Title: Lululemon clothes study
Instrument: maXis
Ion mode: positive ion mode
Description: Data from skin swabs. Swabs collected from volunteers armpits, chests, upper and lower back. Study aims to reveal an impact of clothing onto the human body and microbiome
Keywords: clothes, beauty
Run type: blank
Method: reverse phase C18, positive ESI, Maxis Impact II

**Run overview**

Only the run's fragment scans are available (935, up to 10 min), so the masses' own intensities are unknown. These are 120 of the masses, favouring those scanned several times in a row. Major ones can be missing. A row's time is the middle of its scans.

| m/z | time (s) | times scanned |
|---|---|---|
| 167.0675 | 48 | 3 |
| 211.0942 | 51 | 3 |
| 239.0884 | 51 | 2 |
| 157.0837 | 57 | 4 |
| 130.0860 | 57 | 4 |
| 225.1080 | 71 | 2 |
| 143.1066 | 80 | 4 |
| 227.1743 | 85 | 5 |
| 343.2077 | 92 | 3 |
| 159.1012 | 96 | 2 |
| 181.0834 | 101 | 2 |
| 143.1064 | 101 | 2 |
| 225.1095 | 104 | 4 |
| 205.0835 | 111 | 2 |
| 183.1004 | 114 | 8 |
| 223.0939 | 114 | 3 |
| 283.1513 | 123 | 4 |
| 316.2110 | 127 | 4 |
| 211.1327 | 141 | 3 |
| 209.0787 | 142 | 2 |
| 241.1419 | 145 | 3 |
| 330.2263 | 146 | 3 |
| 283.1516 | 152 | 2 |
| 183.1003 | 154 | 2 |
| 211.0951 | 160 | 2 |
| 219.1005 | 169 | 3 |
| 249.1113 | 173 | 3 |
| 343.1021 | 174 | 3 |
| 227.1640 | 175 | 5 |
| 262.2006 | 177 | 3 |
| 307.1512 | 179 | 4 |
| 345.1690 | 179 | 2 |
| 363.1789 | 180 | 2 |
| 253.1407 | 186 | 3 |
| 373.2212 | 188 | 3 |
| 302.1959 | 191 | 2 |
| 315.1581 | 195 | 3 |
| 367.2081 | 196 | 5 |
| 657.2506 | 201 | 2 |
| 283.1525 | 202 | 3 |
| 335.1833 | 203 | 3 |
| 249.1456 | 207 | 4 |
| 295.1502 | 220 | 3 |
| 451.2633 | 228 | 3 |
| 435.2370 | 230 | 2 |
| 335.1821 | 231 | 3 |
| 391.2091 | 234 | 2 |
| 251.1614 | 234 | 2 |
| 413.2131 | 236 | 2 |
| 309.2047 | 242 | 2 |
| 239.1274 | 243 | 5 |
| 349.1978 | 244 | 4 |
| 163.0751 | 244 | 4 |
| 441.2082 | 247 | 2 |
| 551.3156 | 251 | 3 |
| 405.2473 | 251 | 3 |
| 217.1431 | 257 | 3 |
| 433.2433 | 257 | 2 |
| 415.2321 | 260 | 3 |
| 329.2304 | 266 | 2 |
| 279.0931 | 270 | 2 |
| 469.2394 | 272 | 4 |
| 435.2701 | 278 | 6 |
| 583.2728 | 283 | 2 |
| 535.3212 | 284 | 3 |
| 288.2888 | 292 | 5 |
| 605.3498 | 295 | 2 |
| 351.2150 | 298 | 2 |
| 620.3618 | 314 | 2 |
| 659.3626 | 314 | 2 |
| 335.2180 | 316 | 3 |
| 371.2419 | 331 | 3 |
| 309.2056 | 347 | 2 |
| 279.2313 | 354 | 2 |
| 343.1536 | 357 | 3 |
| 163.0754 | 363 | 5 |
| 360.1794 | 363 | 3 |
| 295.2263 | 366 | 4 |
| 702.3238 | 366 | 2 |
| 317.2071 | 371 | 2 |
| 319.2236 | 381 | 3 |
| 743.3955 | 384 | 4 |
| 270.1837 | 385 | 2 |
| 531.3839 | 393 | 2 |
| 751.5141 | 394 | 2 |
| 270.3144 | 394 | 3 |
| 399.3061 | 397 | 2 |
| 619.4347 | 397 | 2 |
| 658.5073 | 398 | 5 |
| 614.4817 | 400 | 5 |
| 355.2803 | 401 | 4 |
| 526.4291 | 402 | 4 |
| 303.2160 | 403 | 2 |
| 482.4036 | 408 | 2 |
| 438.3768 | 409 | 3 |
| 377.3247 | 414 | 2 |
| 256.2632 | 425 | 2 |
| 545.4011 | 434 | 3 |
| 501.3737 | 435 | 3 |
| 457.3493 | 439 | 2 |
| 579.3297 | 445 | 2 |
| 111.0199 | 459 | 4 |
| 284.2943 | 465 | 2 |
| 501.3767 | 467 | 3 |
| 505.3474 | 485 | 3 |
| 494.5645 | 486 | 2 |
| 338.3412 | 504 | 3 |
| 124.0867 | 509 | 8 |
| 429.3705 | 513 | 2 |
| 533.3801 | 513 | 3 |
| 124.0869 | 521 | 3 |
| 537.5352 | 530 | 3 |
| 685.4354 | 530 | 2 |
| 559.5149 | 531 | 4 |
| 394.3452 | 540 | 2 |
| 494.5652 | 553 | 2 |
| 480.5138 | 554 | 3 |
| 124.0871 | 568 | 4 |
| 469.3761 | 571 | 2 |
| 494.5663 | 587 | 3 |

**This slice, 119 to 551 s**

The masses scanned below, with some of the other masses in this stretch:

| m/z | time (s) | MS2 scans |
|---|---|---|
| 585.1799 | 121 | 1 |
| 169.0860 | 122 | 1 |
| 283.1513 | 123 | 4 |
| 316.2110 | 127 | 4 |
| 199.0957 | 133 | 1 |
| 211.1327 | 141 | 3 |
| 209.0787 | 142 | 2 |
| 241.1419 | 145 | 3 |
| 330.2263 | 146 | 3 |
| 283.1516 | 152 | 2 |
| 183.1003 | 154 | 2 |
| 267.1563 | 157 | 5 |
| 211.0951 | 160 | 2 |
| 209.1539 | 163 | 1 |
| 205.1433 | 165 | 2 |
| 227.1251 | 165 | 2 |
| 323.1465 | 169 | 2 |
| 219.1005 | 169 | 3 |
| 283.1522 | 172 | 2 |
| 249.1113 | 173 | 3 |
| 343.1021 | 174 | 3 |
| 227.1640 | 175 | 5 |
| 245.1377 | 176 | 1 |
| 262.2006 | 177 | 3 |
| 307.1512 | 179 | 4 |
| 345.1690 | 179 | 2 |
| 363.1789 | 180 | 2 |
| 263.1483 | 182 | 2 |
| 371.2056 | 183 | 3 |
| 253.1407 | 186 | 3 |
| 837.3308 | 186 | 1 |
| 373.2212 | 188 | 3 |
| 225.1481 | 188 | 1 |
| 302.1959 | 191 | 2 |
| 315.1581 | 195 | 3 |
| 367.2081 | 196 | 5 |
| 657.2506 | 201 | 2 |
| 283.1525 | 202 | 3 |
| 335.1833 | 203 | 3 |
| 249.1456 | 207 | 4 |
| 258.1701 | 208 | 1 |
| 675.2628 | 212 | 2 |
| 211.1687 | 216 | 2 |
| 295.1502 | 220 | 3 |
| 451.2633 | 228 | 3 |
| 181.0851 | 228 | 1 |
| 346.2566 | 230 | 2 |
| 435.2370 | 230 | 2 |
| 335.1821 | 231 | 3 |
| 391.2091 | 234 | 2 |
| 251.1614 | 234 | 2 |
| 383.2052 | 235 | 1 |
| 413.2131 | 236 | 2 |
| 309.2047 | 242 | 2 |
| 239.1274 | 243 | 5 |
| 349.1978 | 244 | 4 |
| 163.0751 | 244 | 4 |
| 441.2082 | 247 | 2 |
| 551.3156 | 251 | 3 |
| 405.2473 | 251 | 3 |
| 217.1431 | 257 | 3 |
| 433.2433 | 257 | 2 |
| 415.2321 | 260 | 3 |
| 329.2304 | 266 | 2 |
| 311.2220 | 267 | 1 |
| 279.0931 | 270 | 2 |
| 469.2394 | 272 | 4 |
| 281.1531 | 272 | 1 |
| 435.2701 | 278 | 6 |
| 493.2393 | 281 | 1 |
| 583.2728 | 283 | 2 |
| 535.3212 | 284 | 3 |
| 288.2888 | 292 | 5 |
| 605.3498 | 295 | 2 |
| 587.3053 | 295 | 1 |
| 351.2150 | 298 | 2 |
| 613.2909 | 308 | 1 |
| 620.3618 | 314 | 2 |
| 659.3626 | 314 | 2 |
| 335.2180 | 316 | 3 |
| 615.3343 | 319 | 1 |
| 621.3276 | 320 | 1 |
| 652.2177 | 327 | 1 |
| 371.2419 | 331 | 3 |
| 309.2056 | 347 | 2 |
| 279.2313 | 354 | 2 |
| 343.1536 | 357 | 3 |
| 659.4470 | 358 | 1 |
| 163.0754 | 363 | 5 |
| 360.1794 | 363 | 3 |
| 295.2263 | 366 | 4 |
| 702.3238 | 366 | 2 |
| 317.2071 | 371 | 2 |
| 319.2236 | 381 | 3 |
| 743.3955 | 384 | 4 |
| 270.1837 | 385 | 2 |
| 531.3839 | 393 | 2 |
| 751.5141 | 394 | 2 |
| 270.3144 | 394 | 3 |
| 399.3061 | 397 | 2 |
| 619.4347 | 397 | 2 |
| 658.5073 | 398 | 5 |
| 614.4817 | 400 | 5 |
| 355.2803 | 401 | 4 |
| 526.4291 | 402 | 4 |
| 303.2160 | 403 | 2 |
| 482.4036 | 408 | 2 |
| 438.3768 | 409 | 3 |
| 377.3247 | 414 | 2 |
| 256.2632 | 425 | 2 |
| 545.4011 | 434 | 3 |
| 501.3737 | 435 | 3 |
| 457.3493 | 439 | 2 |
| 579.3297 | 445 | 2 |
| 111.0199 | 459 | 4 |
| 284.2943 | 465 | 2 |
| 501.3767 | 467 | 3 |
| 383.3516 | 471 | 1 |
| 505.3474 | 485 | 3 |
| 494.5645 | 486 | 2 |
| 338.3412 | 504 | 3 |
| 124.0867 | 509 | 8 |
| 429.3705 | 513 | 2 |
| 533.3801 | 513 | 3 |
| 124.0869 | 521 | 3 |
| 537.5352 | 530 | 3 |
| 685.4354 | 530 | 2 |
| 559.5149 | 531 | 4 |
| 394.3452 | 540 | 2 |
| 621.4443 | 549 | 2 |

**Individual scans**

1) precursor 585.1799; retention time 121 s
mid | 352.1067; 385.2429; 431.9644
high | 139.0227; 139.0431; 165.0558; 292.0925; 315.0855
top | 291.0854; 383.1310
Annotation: Tentative composition C26H33O15+.
Assigned peaks:
- 383.1310: C18H23O9+
- 315.0855: C17H15O6+
- 291.0854: C15H15O6+
- 165.0558: C9H9O3+
- 139.0227: C3H7O6+

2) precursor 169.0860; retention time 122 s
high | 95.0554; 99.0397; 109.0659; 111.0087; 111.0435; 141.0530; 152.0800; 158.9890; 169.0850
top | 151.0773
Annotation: Tentative composition C9H13O3+.
Assigned peaks:
- 169.0850: C9H13O3+ (precursor)
- 151.0773: C9H11O2+ (H2O lost)
- 141.0530: C7H9O3+ (C2H4 lost)
- 111.0435: C6H7O2+ (C3H6O lost)
- 111.0087: C5H3O3+ (C4H10 lost)
- 109.0659: C7H9O+ (C2H4O2 lost)
Candidates for C9H12O3 [M+H]+, with the chance of each:
- 2-(3-oxobutyl)cyclopentane-1,3-dione, CC(=O)CCC1C(=O)CCC1=O, p=0.10
- none of these, p=0.90

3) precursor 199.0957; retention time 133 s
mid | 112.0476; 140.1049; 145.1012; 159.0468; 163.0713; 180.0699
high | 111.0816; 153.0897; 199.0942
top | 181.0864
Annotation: The ion is C10H15O4+.
Assigned peaks:
- 199.0942: C10H15O4+ (precursor)
- 181.0864: C10H13O3+ (H2O lost)
- 153.0897: C9H13O2+ (CH2O2 lost)
- 111.0816: C7H11O+ (C3H4O3 lost)
Candidates for C10H14O4 [M+H]+, with the chance of each:
- Cephalosporolide F, CC1CCC2(CC3OC(=O)CC3O2)O1, p=0.05
- 6-Hydroxyramulosin, CC1CC2CC(O)CC(O)=C2C(=O)O1, p=0.04
- CC1CC2C(=C(O)CCC2O)C(=O)O1, p=0.03
- none of these, p=0.88

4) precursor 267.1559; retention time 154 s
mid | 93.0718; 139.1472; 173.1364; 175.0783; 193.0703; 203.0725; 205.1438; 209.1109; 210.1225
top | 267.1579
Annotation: Tentative composition C15H23O4+. This scan alone may not settle the call.

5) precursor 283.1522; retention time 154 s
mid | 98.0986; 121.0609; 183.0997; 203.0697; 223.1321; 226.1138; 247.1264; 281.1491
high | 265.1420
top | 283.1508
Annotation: Tentative composition C15H23O5+. This scan alone may not settle the call.

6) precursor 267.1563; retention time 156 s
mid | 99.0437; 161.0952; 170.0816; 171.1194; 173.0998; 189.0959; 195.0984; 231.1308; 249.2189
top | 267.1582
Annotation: Tentative composition C15H23O4+. This scan alone may not settle the call. Much of the strong signal is not assigned to this ion.

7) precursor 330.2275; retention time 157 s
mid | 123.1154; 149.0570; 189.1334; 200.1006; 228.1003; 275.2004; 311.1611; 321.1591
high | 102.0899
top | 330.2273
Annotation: Tentative composition C17H32NO5+. This scan alone may not settle the call.

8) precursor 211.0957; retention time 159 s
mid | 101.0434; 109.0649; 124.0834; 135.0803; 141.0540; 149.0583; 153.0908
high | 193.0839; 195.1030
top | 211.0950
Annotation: Tentative composition C11H15O4+.

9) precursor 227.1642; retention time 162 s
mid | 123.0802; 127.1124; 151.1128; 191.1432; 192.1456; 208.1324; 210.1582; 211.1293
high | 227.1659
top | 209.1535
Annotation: Tentative composition C13H23O3+.
Assigned peaks:
- 227.1659: C13H23O3+ (precursor)
- 209.1535: C13H21O2+ (H2O lost)
- 191.1432: C13H19O+ (2 H2O lost)
- 151.1128: C10H15O+ (C3H8O2 lost)
- 127.1124: C8H15O+ (C5H8O2 lost)
- 123.0802: C8H11O+ (C5H12O2 lost)

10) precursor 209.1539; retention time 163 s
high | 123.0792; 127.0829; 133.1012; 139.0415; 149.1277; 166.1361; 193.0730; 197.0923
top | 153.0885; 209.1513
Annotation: Tentative composition C13H21O2+.

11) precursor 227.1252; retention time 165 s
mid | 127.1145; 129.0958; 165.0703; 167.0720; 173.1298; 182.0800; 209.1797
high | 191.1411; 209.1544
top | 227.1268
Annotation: Tentative composition C12H19O4+. This spectrum alone may not be enough to confirm it.

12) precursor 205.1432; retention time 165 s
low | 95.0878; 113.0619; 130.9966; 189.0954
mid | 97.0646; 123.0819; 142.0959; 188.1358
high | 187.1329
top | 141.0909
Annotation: Ion C10H21O4+, likely [M+H]+ of C10H20O4; structure open.
Assigned peaks:
- 187.1329: C10H19O3+ (H2O lost)
- 141.0909: C8H13O2+
- 123.0819: C8H11O+
- 97.0646: C6H9O+

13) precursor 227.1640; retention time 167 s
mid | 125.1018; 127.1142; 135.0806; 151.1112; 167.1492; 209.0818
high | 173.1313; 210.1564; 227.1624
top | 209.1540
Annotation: Tentative composition C13H23O3+. Much of the strong signal is not assigned to this ion.

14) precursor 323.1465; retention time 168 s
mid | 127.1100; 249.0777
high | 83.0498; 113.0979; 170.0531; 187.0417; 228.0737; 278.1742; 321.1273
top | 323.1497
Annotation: Tentative composition C15H24NaO6+. This spectrum alone may not be enough to confirm it. Much of the strong signal is not assigned to this ion.

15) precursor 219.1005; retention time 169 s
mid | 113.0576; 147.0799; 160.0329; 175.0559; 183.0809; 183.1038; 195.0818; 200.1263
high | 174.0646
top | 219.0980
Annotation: Mass differences fit 2 H2O to 183.0809.

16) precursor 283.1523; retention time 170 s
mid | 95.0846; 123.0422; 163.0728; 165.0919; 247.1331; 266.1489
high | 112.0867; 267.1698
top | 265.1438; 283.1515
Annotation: Tentative composition C15H23O5+. This scan alone may not settle the call.

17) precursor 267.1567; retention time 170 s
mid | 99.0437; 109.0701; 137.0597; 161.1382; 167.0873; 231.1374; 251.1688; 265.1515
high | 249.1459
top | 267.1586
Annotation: Tentative composition C13H24NaO4+. Another ion of the same compound would help confirm this.

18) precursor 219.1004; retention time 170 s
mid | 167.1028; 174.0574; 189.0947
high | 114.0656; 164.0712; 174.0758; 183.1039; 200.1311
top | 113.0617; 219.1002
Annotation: Tentative composition C13H15O3+. This scan alone may not settle the call. Much of the strong signal is not assigned to this ion.

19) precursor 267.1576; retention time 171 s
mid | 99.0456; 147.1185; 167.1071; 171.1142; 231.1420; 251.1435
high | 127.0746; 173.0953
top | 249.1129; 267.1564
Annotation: Tentative composition C15H23O4+. This scan alone may not settle the call. Much of the strong signal is not assigned to this ion.

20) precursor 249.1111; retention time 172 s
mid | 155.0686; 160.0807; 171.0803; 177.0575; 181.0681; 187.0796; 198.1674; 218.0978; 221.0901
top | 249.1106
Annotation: Tentative composition C14H17O4+. This scan alone may not settle the call. Much of the strong signal is not assigned to this ion.

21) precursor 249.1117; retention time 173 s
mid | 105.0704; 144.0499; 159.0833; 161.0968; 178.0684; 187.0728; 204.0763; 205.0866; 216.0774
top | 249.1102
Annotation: Tentative composition C14H17O4+. This scan alone may not settle the call.

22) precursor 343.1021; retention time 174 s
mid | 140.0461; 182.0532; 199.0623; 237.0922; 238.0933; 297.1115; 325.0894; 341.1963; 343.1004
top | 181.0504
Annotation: Tentative composition C15H19O9+.
Assigned peaks:
- 343.1004: C15H19O9+ (precursor)
- 325.0894: C15H17O8+ (H2O lost)
- 199.0623: C9H11O5+ (C6H8O4 lost)
- 181.0504: C9H9O4+ (C6H10O5 lost)

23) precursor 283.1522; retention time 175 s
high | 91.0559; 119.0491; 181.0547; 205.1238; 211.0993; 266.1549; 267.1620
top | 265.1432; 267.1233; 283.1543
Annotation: Tentative composition C15H23O5+. This scan alone may not settle the call. Much of the strong signal is not assigned to this ion.

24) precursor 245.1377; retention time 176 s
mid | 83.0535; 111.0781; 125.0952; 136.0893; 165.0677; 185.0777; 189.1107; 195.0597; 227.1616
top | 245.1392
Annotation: Tentative composition C12H21O5+. This scan alone may not settle the call. Much of the strong signal is not assigned to this ion.

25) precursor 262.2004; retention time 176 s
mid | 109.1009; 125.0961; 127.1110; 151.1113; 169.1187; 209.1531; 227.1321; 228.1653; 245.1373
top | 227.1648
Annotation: Ion C13H28NO4+, likely [M+NH4]+ of C13H24O4; structure open.
Assigned peaks:
- 227.1648: C13H23O3+ (H2O + NH3 lost)
- 209.1531: C13H21O2+ (2 H2O + NH3 lost)
- 151.1113: C10H15O+
- 127.1110: C8H15O+ (C5H13NO3 lost)
- 125.0961: C8H13O+
- 109.1009: C8H13+

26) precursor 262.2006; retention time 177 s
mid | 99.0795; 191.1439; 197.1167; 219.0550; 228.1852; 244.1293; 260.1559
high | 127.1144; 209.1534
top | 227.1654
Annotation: Tentative composition C13H28NO4+.
Assigned peaks:
- 227.1654: C13H23O3+ (H2O + NH3 lost)
- 209.1534: C13H21O2+ (2 H2O + NH3 lost)
- 191.1439: C13H19O+
- 99.0795: C6H11O+ (C7H17NO3 lost)

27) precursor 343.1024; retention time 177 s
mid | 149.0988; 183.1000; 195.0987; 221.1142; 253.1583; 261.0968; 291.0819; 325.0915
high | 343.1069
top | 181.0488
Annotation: Mass differences fit H2O to 325.0915, C6H10O5 to 181.0488. Tentative formulas, best first: C16H15N4O5+, score 0.15.

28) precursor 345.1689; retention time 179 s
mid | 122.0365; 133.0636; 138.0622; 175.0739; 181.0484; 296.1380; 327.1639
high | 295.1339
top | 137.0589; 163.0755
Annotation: The ion is C20H25O5+. Class: Dibenzylbutane lignans.
Assigned peaks:
- 295.1339: C19H19O3+
- 181.0484: C9H9O4+ (C11H16O lost)
- 175.0739: C11H11O2+ (C9H14O3 lost)
- 163.0755: C10H11O2+ (C10H14O3 lost)
- 137.0589: C8H9O2+
- 133.0636: C9H9O+

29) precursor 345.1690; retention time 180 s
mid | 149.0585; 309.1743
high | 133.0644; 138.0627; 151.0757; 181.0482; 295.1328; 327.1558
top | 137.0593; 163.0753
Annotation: The ion is C20H25O5+.
Assigned peaks:
- 327.1558: C20H23O4+ (H2O lost)
- 295.1328: C19H19O3+
- 181.0482: C9H9O4+ (C11H16O lost)
- 163.0753: C10H11O2+ (C10H14O3 lost)
- 151.0757: C9H11O2+ (C11H14O3 lost)
- 149.0585: C9H9O2+ (C11H16O3 lost)
- 137.0593: C8H9O2+
- 133.0644: C9H9O+

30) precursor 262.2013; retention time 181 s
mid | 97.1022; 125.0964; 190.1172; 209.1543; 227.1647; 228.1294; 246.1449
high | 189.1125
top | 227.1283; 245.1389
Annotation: Tentative composition C13H28NO4+. This scan alone may not settle the call. Much of the strong signal is not assigned to this ion.

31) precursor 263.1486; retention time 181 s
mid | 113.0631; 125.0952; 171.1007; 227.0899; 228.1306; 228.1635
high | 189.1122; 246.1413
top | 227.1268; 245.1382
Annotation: Ion C12H23O6+, likely [M+H]+ of C12H22O6; structure open.
Assigned peaks:
- 245.1382: C12H21O5+ (H2O lost)
- 227.1268: C12H19O4+ (2 H2O lost)
- 189.1122: C9H17O4+ (C3H6O2 lost)
- 171.1007: C9H15O3+ (C3H8O3 lost)
- 125.0952: C8H13O+ (C4H10O5 lost)

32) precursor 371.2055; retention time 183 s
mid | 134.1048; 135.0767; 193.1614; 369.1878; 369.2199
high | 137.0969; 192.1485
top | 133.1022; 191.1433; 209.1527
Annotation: The ion is C19H31O7+.
Assigned peaks:
- 209.1527: C13H21O2+ (C6H10O5 lost)
- 191.1433: C13H19O+ (C6H12O6 lost)
- 137.0969: C9H13O+
- 133.1022: C10H13+

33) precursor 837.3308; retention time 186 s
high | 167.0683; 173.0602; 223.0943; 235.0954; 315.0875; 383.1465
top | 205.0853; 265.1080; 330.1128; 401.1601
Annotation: The ion is C44H53O16+.
Assigned peaks:
- 401.1601: C22H25O7+
- 315.0875: C17H15O6+
- 265.1080: C14H17O5+
- 235.0954: C13H15O4+
- 223.0943: C12H15O4+
- 205.0853: C12H13O3+
- 173.0602: C11H9O2+

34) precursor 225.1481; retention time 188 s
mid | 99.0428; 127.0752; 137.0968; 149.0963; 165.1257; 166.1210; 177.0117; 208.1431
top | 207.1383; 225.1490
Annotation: The ion is C13H21O3+.
Assigned peaks:
- 225.1490: C13H21O3+ (precursor)
- 207.1383: C13H19O2+ (H2O lost)
- 165.1257: C11H17O+ (C2H4O2 lost)
- 149.0963: C10H13O+ (C3H8O2 lost)
- 137.0968: C9H13O+ (C4H8O2 lost)
- 127.0752: C7H11O2+ (C6H10O lost)
- 99.0428: C5H7O2+ (C8H14O lost)

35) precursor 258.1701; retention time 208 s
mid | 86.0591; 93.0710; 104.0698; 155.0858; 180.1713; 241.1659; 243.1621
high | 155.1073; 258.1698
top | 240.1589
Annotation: Tentative composition C13H24NO4+.
Assigned peaks:
- 258.1698: C13H24NO4+ (precursor)
- 240.1589: C13H22NO3+ (H2O lost)
- 155.1073: C9H15O2+ (C4H9NO2 lost)
- 155.0858: C12H11+
- 104.0698: C4H10NO2+ (C9H14O2 lost)
- 93.0710: C7H9+ (C6H15NO4 lost)
- 86.0591: C4H8NO+ (C9H16O3 lost)

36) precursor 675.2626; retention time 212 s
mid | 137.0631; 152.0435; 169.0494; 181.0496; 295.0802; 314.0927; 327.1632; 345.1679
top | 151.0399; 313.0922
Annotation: Ion C34H43O14+, likely [M+H]+ of C34H42O14; structure open. Class: Lignan glycosides.
Assigned peaks:
- 327.1632: C13H27O9+
- 313.0922: C14H17O8+
- 295.0802: C14H15O7+
- 181.0496: C9H9O4+
- 169.0494: C8H9O4+
- 151.0399: C8H7O3+
Candidates for C34H42O14 [M+H]+, with the chance of each:
- COc1cc(CC(CO)C(CO)Cc2ccc(OC3OC(COC(=O)c4ccc(O)c(OC)c4)C(O)C(O)C3O)c(OC)c2)ccc1O, p=0.44
- none of these, p=0.56

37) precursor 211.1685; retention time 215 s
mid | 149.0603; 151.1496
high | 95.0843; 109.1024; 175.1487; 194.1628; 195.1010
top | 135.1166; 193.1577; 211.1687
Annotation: The ion is C13H23O2+.
Assigned peaks:
- 211.1687: C13H23O2+ (precursor)
- 193.1577: C13H21O+ (H2O lost)
- 175.1487: C13H19+ (2 H2O lost)
- 151.1496: C11H19+ (C2H4O2 lost)
- 135.1166: C10H15+ (C3H8O2 lost)
- 109.1024: C8H13+ (C5H10O2 lost)
- 95.0843: C7H11+ (C6H12O2 lost)

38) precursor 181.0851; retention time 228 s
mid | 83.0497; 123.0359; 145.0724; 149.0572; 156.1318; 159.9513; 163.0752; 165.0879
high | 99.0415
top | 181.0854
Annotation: Tentative composition C10H13O3+. This scan alone may not settle the call.

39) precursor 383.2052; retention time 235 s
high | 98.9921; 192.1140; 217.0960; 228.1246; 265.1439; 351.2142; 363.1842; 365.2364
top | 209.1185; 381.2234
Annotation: Unassigned.

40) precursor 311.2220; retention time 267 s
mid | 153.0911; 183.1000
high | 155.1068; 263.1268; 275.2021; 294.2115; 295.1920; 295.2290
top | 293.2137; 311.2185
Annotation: The ion is C18H31O4+.
Assigned peaks:
- 311.2185: C18H31O4+ (precursor)
- 295.1920: C17H27O4+ (CH4 lost)
- 293.2137: C18H29O3+ (H2O lost)
- 275.2021: C18H27O2+ (2 H2O lost)
- 183.1000: C10H15O3+ (C8H16O lost)
- 155.1068: C9H15O2+ (C9H16O2 lost)
- 153.0911: C9H13O2+ (C9H18O2 lost)

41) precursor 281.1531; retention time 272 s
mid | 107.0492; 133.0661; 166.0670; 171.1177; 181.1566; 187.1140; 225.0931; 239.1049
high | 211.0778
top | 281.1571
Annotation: Tentative composition C19H21O2+.
Assigned peaks:
- 281.1571: C19H21O2+ (precursor)
- 239.1049: C16H15O2+ (C3H6 lost)
- 225.0931: C15H13O2+ (C4H8 lost)
- 211.0778: C14H11O2+ (C5H10 lost)
- 187.1140: C13H15O+ (C6H6O lost)
- 171.1177: C13H15+ (C6H6O2 lost)
- 133.0661: C9H9O+ (C10H12O lost)
- 107.0492: C7H7O+ (C12H14O lost)

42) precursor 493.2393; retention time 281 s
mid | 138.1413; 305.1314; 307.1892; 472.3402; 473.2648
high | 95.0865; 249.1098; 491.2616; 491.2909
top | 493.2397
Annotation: Small ions: 95.0865 C7H11+.

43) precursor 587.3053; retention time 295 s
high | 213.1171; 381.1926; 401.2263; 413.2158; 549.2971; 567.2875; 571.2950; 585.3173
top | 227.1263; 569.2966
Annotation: Mass differences fit H2O to 569.2966. Tentative formulas, best first: C30H43N4O8+, score 0.16.

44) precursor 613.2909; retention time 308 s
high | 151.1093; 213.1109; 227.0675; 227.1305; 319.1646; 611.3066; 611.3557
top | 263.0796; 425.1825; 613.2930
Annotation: Tentative composition C29H50KO11+. Another ion of the same compound would help confirm this.
Assigned peaks:
- 613.2930: C29H50KO11+ (precursor)
- 425.1825: C16H34KO10+ (C13H16O lost)
- 319.1646: C17H28KO3+
- 227.1305: C12H19O4+
- 227.0675: C9H16KO4+
- 213.1109: C11H17O4+

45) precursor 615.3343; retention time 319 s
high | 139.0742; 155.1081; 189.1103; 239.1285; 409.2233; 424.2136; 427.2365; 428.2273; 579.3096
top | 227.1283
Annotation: Mass differences fit 2 H2O to 579.3096.

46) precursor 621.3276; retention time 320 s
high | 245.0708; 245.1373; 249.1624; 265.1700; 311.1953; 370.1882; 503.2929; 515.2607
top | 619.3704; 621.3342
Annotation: Unknown.

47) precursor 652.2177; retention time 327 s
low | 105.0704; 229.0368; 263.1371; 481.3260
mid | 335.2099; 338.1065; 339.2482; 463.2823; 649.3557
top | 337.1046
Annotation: No annotation.

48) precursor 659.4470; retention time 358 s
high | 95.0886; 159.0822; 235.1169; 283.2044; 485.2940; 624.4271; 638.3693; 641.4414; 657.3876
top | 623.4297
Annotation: Mass differences fit H2O to 641.4414, 2 H2O to 623.4297.

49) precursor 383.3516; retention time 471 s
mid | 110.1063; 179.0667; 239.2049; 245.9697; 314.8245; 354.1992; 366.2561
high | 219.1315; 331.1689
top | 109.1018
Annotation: Tentative composition C24H47O3+. Much of the strong signal is not assigned to this ion.

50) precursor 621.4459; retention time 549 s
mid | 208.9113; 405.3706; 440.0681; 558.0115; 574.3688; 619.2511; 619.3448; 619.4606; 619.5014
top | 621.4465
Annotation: Tentative composition C38H62NaO5+. Another ion of the same compound would help confirm this.

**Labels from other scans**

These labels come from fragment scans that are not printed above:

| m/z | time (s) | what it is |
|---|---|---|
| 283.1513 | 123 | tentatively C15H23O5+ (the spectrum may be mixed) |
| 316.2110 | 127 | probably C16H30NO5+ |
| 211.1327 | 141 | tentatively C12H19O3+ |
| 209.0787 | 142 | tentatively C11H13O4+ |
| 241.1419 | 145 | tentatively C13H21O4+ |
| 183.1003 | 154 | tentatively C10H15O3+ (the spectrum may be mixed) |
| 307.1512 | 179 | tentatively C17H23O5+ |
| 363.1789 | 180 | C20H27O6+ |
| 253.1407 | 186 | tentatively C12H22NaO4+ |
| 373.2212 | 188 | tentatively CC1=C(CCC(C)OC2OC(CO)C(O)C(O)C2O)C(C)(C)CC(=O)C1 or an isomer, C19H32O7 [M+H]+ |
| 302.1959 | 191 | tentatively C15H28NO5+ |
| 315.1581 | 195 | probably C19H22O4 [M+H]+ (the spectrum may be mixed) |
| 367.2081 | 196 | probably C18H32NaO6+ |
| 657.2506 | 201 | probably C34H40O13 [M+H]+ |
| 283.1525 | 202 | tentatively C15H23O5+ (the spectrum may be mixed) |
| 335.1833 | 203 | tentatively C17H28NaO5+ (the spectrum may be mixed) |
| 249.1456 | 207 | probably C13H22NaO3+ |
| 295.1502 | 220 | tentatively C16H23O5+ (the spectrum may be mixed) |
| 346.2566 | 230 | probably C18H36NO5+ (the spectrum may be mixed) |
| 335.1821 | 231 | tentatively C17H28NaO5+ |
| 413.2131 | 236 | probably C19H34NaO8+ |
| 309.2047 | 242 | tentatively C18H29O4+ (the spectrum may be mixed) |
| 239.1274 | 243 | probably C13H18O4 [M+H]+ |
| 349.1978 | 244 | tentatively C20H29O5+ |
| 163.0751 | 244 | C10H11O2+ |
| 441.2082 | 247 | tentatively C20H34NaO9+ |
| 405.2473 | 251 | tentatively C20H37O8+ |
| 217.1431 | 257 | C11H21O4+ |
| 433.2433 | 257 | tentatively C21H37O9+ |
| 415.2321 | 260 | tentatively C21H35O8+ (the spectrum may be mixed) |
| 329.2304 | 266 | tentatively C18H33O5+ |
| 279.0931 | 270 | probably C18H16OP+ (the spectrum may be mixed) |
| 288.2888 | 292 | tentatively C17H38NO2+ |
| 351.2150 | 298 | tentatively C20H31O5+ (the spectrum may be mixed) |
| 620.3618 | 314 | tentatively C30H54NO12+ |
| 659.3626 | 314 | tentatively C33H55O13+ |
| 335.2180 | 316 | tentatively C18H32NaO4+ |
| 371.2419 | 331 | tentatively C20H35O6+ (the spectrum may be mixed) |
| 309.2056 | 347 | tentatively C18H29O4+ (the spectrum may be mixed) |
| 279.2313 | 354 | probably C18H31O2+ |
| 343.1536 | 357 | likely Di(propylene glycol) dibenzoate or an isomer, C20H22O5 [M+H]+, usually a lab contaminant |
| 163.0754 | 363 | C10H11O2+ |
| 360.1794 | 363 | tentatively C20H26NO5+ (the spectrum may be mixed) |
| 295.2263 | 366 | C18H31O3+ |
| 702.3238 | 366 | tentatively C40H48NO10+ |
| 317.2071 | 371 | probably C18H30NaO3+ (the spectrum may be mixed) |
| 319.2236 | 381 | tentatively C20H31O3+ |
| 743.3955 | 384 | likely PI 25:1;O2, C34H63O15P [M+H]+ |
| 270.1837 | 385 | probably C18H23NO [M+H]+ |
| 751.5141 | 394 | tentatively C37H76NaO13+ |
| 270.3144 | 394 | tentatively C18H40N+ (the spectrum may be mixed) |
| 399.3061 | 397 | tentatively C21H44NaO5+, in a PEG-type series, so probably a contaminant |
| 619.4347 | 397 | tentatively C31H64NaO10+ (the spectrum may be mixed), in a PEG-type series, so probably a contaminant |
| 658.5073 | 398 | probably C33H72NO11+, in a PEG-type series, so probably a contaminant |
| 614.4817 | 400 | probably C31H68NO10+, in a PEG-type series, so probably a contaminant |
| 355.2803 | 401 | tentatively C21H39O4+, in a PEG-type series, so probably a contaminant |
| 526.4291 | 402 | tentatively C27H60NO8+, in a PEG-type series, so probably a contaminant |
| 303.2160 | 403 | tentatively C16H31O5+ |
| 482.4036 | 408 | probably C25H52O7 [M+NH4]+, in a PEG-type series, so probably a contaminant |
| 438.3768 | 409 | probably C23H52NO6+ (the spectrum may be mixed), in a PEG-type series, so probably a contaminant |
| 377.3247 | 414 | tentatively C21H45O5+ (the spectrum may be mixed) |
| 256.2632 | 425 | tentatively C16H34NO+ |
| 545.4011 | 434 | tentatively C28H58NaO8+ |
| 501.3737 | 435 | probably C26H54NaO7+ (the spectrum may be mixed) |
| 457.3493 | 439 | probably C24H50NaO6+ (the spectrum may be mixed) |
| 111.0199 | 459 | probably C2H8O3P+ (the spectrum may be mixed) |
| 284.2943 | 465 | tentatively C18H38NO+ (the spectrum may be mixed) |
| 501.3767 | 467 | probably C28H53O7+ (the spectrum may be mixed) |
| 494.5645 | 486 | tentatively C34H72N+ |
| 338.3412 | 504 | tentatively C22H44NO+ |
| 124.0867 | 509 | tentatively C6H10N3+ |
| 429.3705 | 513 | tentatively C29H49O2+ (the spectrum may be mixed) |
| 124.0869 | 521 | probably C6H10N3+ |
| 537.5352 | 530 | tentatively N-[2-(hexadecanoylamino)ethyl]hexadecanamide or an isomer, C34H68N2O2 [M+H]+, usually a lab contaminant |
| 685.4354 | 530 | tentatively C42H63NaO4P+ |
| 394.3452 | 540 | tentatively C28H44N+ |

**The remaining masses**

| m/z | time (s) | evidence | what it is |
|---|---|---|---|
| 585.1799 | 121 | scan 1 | tentatively C26H33O15+ |
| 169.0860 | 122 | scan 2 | tentatively C9H13O3+ |
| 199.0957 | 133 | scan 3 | C10H15O4+ |
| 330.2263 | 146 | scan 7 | tentatively C17H32NO5+ |
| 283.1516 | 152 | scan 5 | tentatively C15H23O5+ |
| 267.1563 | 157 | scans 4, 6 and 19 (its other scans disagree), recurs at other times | tentatively C15H23O4+ (perhaps background, or a peak's tail) |
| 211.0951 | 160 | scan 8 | tentatively C11H15O4+ |
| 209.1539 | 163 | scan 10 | tentatively C13H21O2+ |
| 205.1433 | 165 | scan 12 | probably C10H20O4 [M+H]+ |
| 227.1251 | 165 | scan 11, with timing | tentatively C12H19O4+, though it may just be [M+Na]+ of the molecule that gives 205.1433 (C10H20O4) |
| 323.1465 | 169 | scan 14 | tentatively C15H24NaO6+ (the spectrum may be mixed) |
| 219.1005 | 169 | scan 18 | tentatively C13H15O3+ (the spectrum may be mixed) |
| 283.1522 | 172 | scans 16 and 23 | tentatively C15H23O5+ |
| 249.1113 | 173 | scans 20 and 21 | tentatively C14H17O4+ (the spectrum may be mixed) |
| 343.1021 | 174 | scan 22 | tentatively C15H19O9+ |
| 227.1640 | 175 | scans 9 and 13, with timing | probably [M+H-H2O]+ of the molecule that gives 262.2006 (C13H24O4) |
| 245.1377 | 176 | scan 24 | tentatively C12H21O5+ (the spectrum may be mixed) |
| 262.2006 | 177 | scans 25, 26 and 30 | probably C13H24O4 [M+NH4]+ |
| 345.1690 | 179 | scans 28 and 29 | C20H25O5+ |
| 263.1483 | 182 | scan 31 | probably C12H22O6 [M+H]+ |
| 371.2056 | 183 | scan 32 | C19H31O7+ |
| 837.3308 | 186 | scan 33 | C44H53O16+ |
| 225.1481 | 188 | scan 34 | C13H21O3+ |
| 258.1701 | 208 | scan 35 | tentatively C13H24NO4+ |
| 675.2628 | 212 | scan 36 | probably C34H42O14 [M+H]+ |
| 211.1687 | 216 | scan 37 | C13H23O2+ |
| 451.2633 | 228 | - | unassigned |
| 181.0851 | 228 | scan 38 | tentatively C10H13O3+ |
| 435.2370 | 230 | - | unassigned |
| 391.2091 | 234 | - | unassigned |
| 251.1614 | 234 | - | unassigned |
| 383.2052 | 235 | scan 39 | unassigned |
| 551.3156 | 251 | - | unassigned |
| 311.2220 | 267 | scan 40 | C18H31O4+ |
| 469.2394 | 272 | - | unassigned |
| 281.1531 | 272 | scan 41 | tentatively C19H21O2+ |
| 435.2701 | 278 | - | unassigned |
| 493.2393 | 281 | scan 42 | unassigned |
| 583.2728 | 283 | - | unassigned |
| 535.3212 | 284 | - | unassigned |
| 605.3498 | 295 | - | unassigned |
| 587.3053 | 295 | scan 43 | unassigned |
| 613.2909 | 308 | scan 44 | tentatively C29H50KO11+ |
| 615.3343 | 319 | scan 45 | unassigned |
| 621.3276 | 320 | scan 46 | unassigned |
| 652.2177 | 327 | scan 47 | unassigned |
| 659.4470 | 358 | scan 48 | unassigned |
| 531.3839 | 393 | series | probably a PEG-type polymer or detergent, one of a series with steps of C2H4O |
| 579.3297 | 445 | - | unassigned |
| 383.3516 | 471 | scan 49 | tentatively C24H47O3+ (the spectrum may be mixed) |
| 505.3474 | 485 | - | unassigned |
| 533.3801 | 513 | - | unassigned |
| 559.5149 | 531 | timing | probably [M+Na]+ of the molecule that gives 537.5352 (tentatively N-[2-(hexadecanoylamino)ethyl]hexadecanamide or an isomer), usually a lab contaminant |
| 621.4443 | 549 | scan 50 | tentatively C38H62NaO5+ |

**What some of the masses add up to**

- At 177 s, 2 masses probably come from one molecule, C13H24O4: 262.2006 [M+NH4]+ and 227.1640 [M+H-H2O]+.
- At 530 s, 2 masses probably come from one molecule, tentatively N-[2-(hexadecanoylamino)ethyl]hexadecanamide or an isomer (C34H68N2O2), usually a lab contaminant: 537.5352 [M+H]+ and 559.5149 [M+Na]+.